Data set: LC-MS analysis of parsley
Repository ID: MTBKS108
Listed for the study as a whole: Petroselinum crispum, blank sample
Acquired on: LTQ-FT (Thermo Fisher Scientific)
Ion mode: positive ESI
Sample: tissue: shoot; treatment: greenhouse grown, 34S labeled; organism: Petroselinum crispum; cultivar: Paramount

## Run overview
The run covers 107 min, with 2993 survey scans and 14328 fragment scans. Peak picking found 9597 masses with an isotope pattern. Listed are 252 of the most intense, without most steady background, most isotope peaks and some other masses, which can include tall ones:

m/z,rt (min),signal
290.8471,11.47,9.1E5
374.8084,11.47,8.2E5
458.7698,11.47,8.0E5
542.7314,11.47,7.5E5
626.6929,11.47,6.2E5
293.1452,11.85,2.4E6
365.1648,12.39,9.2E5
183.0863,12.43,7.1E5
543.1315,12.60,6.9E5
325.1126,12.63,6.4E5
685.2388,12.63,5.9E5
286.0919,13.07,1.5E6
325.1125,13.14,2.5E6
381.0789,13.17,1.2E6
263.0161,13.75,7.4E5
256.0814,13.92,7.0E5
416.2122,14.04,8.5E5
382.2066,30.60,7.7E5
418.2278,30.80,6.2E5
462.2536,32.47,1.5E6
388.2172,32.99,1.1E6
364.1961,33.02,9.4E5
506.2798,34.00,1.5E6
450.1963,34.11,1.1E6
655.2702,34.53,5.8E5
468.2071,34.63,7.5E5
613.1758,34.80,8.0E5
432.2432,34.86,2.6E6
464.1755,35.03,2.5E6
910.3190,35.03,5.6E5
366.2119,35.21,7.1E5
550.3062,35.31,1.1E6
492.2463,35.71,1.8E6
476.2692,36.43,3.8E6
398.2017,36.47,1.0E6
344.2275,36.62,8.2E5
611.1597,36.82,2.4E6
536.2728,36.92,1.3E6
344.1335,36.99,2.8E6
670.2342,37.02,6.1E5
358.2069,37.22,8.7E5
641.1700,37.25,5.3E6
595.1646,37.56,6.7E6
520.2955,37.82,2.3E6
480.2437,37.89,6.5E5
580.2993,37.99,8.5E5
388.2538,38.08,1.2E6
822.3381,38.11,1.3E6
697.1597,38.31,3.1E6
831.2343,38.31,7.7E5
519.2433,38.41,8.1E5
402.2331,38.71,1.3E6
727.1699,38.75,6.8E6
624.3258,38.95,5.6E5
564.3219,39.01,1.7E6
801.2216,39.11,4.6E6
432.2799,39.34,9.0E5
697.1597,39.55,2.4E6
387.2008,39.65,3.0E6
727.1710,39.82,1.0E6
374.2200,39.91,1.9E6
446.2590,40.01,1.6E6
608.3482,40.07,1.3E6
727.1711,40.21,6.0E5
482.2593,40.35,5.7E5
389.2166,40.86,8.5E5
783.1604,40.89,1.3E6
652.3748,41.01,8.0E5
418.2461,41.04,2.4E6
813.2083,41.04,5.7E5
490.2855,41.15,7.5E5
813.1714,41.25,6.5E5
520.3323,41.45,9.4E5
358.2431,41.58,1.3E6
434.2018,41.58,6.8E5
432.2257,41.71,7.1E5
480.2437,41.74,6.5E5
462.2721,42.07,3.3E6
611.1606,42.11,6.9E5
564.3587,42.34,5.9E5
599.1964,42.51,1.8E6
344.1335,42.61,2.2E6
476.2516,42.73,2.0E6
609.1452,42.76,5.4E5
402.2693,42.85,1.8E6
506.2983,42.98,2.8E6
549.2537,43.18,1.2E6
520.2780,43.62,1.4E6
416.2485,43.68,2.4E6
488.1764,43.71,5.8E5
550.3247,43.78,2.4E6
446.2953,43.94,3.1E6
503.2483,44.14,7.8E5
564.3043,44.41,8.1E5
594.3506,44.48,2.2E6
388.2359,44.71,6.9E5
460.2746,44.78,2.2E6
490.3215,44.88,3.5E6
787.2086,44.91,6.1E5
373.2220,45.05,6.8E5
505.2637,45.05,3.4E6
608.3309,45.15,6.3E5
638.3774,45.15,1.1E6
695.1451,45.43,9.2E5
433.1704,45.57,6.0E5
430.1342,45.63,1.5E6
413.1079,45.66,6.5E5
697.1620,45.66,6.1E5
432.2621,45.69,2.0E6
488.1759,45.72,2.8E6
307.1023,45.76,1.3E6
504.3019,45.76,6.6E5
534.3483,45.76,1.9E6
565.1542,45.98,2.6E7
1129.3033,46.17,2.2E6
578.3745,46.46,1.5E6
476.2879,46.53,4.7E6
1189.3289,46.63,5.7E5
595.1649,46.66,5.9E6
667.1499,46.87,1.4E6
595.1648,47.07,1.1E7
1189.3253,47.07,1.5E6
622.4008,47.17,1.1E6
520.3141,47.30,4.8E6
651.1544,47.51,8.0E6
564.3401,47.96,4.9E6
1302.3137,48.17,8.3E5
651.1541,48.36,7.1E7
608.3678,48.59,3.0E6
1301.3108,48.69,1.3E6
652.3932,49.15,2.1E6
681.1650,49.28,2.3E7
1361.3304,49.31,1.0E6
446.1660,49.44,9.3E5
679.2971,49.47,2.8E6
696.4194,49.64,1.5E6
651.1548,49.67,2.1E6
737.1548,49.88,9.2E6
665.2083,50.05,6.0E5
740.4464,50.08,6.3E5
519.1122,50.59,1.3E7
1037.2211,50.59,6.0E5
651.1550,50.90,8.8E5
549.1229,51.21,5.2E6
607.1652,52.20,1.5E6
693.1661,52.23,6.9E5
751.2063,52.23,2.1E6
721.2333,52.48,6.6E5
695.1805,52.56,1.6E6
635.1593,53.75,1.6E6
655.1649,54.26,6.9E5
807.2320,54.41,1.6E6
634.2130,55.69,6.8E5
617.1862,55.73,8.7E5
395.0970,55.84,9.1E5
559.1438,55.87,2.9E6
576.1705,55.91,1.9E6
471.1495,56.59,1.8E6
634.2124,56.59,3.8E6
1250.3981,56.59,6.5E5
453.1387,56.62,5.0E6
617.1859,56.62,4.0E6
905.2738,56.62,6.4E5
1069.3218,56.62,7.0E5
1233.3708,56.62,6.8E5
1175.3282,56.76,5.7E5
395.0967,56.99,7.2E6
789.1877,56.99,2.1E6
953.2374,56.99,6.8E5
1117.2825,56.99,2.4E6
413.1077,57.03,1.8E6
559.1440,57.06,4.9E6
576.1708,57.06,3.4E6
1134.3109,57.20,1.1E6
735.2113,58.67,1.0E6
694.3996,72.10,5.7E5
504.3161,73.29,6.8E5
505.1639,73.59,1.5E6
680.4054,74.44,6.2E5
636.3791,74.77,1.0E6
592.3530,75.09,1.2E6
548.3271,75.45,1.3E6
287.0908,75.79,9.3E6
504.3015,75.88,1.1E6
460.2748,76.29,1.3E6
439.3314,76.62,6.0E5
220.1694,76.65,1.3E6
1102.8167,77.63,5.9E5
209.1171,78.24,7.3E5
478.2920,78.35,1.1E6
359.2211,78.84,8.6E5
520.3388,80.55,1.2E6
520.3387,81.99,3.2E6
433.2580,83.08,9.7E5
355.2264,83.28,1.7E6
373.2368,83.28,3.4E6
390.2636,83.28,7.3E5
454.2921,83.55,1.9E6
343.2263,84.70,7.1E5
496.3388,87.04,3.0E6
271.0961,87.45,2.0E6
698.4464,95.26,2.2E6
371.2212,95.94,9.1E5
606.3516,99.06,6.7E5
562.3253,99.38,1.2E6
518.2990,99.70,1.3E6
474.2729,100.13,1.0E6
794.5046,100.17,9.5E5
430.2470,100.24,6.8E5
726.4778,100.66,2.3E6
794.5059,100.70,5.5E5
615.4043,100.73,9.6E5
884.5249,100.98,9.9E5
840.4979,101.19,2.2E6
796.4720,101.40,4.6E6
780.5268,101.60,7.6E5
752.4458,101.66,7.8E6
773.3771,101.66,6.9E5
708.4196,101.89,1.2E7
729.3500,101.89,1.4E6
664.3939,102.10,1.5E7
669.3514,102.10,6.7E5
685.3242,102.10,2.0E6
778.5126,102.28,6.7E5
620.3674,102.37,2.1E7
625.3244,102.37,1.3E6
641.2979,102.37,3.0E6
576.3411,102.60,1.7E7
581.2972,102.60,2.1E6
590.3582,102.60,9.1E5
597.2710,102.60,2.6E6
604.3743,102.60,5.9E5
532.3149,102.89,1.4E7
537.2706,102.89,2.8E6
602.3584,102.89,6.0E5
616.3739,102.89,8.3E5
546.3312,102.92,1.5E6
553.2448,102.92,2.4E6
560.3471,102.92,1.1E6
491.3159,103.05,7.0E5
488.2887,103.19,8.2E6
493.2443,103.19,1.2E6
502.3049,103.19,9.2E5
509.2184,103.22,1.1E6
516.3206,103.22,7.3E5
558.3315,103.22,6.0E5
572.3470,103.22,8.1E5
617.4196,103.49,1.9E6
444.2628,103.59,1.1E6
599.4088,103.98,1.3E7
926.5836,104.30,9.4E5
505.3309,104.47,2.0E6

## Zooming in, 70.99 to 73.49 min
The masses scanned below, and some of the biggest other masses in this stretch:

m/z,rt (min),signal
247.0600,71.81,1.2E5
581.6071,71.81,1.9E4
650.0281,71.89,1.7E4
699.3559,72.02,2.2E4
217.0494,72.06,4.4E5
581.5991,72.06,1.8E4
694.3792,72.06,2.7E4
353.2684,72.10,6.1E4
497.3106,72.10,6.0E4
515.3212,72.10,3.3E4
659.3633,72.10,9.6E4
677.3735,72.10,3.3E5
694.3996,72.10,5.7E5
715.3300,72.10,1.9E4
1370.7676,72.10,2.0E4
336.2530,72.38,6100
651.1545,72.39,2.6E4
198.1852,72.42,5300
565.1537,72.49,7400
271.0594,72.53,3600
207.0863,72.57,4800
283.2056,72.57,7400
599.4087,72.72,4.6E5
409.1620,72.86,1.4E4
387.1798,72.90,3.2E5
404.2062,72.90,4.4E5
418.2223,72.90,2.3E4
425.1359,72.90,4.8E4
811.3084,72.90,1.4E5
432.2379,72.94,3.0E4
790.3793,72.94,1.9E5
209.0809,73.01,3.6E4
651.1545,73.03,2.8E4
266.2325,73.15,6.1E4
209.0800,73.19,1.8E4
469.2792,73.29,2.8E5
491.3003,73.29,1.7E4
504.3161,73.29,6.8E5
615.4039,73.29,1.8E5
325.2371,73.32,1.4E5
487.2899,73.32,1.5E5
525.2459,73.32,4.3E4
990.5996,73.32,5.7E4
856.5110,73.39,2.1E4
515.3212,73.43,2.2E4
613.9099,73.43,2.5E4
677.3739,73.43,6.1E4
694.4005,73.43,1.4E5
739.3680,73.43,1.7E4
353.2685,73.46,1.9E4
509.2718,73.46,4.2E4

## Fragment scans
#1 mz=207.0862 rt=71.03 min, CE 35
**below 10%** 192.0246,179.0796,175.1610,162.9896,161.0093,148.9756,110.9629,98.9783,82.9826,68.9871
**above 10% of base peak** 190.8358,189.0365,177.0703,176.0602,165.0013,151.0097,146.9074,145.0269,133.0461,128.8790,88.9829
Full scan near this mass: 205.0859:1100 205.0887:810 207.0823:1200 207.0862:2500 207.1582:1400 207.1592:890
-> Composition C8H15O6+; not identified further. A better scan would help confirm this. Some main peaks are unassigned, so the spectrum may be mixed. The spectrum may be mixed.

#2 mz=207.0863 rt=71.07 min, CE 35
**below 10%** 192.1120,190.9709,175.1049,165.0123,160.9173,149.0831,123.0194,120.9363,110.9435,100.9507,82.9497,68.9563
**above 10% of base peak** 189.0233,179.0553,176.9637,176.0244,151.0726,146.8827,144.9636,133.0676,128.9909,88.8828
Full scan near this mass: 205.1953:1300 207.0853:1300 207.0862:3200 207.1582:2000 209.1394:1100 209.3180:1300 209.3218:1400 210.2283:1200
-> Composition C8H15O6+; not identified further. A better scan would help confirm this. Some main peaks are unassigned, so the spectrum may be mixed. The spectrum may be mixed.

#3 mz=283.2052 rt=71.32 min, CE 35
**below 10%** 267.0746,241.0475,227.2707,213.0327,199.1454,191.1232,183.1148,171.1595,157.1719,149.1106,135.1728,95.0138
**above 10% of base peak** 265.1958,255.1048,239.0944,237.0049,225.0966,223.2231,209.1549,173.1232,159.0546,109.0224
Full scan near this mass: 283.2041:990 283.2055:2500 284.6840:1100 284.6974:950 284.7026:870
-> Ion formula probably C20H27O+. Some main peaks are unassigned, so the spectrum may be mixed.

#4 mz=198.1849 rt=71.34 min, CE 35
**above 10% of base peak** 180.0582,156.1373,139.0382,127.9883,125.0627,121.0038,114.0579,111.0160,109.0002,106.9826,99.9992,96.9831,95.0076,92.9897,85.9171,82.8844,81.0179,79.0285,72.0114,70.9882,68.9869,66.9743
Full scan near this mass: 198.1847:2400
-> Mass differences fit C3H6 to 156.1373.

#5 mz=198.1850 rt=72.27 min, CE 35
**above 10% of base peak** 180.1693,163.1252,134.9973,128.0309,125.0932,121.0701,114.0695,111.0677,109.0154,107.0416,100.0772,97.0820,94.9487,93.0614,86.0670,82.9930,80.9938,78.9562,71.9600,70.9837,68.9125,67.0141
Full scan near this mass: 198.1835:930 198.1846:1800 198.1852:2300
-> Unassigned. The spectrum may be mixed.

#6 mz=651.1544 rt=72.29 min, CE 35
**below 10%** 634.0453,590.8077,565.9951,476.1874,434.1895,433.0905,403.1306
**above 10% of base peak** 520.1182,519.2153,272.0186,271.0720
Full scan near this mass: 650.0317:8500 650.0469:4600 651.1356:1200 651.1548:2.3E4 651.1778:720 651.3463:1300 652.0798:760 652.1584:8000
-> Composition C29H31O17+; not identified further. A better scan would help confirm this.

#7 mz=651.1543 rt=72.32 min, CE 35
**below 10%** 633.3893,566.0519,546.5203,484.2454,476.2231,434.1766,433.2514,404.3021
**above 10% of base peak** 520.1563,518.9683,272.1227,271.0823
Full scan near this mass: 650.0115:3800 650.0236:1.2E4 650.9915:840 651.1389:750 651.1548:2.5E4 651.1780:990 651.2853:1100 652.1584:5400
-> Composition C29H31O17+; not identified further. A better scan would help confirm this. Estimated probability 0.98.
Fragment ions:
  m/z 271.0823 C12H15O7+
  m/z 520.1563 C25H28O12+•

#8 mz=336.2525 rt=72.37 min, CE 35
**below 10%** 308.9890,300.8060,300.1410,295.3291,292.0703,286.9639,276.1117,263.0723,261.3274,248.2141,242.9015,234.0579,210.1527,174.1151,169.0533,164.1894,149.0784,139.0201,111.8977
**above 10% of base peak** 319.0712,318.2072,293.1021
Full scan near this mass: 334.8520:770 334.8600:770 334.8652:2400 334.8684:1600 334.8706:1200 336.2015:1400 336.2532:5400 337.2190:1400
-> Ion formula probably C20H34NO3+. A better scan would help confirm this. Some main peaks are unassigned, so the spectrum may be mixed.

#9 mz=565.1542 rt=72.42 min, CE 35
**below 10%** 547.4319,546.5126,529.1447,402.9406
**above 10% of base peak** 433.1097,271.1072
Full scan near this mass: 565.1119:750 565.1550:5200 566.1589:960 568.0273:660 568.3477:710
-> Ranked ion formulas (unconfirmed): C18H35N2O14P2+, score 0.13.

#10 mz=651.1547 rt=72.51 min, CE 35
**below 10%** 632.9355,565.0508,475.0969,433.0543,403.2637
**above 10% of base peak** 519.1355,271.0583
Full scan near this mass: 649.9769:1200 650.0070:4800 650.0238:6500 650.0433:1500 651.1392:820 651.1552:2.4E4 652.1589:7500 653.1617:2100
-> Composition C29H31O17+; not identified further. A better scan would help confirm this.

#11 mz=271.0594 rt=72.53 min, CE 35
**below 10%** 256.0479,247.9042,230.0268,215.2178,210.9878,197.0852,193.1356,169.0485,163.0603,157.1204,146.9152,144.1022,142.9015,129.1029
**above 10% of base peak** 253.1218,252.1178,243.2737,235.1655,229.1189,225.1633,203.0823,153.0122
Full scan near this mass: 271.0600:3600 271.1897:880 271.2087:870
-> Ion formula probably C15H11O5+. Possibly formed in the source. Some main peaks are unassigned, so the spectrum may be mixed.

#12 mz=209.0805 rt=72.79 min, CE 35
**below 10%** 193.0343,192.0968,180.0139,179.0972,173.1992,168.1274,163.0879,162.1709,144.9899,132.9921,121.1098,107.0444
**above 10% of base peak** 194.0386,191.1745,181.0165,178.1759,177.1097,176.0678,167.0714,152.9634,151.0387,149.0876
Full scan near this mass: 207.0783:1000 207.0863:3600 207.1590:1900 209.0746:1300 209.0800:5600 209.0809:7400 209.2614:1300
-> Ion formula probably C11H13O4+. Some main peaks are unassigned, so the spectrum may be mixed. The spectrum may be mixed.

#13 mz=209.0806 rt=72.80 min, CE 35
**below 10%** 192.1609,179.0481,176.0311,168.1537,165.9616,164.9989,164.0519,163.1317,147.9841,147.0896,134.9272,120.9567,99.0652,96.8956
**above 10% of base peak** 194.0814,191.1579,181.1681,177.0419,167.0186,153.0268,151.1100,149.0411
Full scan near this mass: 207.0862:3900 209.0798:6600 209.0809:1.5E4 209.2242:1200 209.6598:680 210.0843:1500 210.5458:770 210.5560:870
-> Ion formula probably C11H13O4+. A better scan would help confirm this. Some main peaks are unassigned, so the spectrum may be mixed.

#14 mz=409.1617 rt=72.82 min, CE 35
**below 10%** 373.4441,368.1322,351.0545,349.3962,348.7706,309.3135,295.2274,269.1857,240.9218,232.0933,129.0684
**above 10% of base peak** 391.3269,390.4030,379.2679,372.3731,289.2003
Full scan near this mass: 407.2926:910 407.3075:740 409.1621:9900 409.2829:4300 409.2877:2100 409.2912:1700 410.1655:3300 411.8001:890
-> Ion formula probably C22H26NaO6+. This ion alone may not settle the call. Some main peaks are unassigned, so the spectrum may be mixed.

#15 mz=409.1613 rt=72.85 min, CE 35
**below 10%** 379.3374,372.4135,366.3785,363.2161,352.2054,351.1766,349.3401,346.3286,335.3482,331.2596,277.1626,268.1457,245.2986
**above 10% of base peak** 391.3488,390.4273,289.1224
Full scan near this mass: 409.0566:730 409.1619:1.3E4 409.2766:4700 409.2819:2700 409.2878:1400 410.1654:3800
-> Ion formula probably C22H26NaO6+. Some main peaks are unassigned, so the spectrum may be mixed.

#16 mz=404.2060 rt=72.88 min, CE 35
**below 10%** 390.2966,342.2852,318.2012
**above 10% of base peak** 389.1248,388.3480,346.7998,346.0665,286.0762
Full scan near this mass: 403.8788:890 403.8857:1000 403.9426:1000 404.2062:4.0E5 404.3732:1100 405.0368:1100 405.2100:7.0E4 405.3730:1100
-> Comes out with scan 14, and the two masses fit one molecule, C22H26O6, as [M+Na]+ there and [M+NH4]+ here. That would make the ion C22H30NO6+.

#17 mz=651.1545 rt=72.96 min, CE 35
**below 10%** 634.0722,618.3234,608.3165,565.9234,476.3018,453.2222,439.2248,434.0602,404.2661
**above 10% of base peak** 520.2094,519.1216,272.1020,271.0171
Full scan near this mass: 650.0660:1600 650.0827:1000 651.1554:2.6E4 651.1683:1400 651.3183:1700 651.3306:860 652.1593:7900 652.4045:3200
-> Composition C29H31O17+; not identified further. A better scan would help confirm this. Some main peaks are unassigned, so the spectrum may be mixed.

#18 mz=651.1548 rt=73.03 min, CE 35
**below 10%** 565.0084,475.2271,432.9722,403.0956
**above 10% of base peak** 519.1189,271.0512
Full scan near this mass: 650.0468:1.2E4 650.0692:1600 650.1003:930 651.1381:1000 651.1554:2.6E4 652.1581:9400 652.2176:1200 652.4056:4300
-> Composition C29H31O17+; not identified further. A better scan would help confirm this. Some main peaks are unassigned, so the spectrum may be mixed.

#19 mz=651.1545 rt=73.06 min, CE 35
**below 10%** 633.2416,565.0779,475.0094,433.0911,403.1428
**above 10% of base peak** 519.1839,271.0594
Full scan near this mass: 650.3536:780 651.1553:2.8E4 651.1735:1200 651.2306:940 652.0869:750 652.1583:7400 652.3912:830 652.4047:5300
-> Composition C29H31O17+; not identified further. A better scan would help confirm this. Estimated probability 0.98.
Fragment ions:
  m/z 271.0594 C15H11O5+
  m/z 519.1839 C26H31O11+ loss of C3O6

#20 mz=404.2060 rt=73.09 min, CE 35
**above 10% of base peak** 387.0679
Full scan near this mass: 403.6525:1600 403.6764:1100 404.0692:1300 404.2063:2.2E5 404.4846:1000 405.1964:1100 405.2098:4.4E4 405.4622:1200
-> This mass peaks at the same time as that of scan 14, and the two masses fit one molecule, C22H26O6, as [M+Na]+ there and [M+NH4]+ here. So this ion is probably C22H30NO6+.

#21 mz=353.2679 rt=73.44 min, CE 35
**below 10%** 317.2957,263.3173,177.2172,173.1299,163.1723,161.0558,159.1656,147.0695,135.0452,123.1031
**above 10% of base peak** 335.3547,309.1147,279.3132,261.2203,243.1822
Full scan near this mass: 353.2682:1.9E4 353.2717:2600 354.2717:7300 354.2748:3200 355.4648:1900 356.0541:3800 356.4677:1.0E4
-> Ranked ion formulas (unconfirmed): C21H37O4+, score 0.11.

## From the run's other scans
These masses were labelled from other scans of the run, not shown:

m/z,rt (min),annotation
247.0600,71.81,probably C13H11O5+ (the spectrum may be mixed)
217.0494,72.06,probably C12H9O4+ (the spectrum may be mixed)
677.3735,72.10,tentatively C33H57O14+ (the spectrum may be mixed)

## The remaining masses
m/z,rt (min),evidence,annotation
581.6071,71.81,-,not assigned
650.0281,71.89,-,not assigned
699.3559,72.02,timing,probably [M+Na]+ of the molecule that gives 677.3735 (tentatively C33H56O14)
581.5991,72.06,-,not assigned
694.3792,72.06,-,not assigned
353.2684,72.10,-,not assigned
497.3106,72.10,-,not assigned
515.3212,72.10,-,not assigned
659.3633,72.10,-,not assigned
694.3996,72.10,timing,probably [M+NH4]+ of the molecule that gives 677.3735 (tentatively C33H56O14)
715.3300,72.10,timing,probably [M+K]+ of the molecule that gives 677.3735 (tentatively C33H56O14)
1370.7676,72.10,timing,probably [2M+NH4]+ of the molecule that gives 677.3735 (tentatively C33H56O14)
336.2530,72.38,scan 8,tentatively C20H34NO3+ (the spectrum may be mixed)
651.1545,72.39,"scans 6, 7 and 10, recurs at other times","probably C29H31O17+ (perhaps background, or a peak's tail)"
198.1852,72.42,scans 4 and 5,not assigned
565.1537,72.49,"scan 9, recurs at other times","not assigned (perhaps background, or a peak's tail)"
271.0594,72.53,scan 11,tentatively C15H11O5+ (the spectrum may be mixed)
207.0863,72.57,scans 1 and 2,probably C8H15O6+ (the spectrum may be mixed)
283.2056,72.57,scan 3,tentatively C20H27O+ (the spectrum may be mixed)
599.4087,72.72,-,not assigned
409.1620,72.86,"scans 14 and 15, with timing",probably [M+Na]+ of the molecule that gives 404.2062 (tentatively C22H26O6)
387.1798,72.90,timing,probably [M+H]+ of the molecule that gives 404.2062 (tentatively C22H26O6)
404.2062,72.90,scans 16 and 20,"tentatively C22H30NO6+ (the spectrum may be mixed), which with 387.1798, 409.1620, 425.1359, 790.3793 and 811.3084 fits [M+NH4]+ of C22H26O6"
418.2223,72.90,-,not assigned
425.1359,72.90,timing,probably [M+K]+ of the molecule that gives 404.2062 (tentatively C22H26O6)
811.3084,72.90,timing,probably [2M+K]+ of the molecule that gives 404.2062 (tentatively C22H26O6)
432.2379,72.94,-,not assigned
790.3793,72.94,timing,probably [2M+NH4]+ of the molecule that gives 404.2062 (tentatively C22H26O6)
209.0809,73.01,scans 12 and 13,tentatively C11H13O4+ (the spectrum may be mixed)
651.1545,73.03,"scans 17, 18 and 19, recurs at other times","probably C29H31O17+ (the spectrum may be mixed) (perhaps background, or a peak's tail)"
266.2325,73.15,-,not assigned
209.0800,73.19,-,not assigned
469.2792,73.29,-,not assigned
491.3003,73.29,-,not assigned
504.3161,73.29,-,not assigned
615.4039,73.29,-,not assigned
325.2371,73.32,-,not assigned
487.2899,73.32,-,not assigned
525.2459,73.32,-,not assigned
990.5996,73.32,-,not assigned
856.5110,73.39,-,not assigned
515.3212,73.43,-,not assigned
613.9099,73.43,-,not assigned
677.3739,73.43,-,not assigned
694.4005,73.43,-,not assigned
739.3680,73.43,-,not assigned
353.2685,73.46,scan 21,not assigned
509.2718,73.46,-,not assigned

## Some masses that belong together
- At 72.10 min, 5 masses probably come from one molecule, C33H56O14: 677.3735 [M+H]+, 699.3559 [M+Na]+, 694.3996 [M+NH4]+, 715.3300 [M+K]+ and 1370.7676 [2M+NH4]+.
- At 72.90 min, 6 masses probably come from one molecule, C22H26O6: 404.2062 [M+NH4]+, 387.1798 [M+H]+, 409.1620 [M+Na]+, 425.1359 [M+K]+, 790.3793 [2M+NH4]+ and 811.3084 [2M+K]+.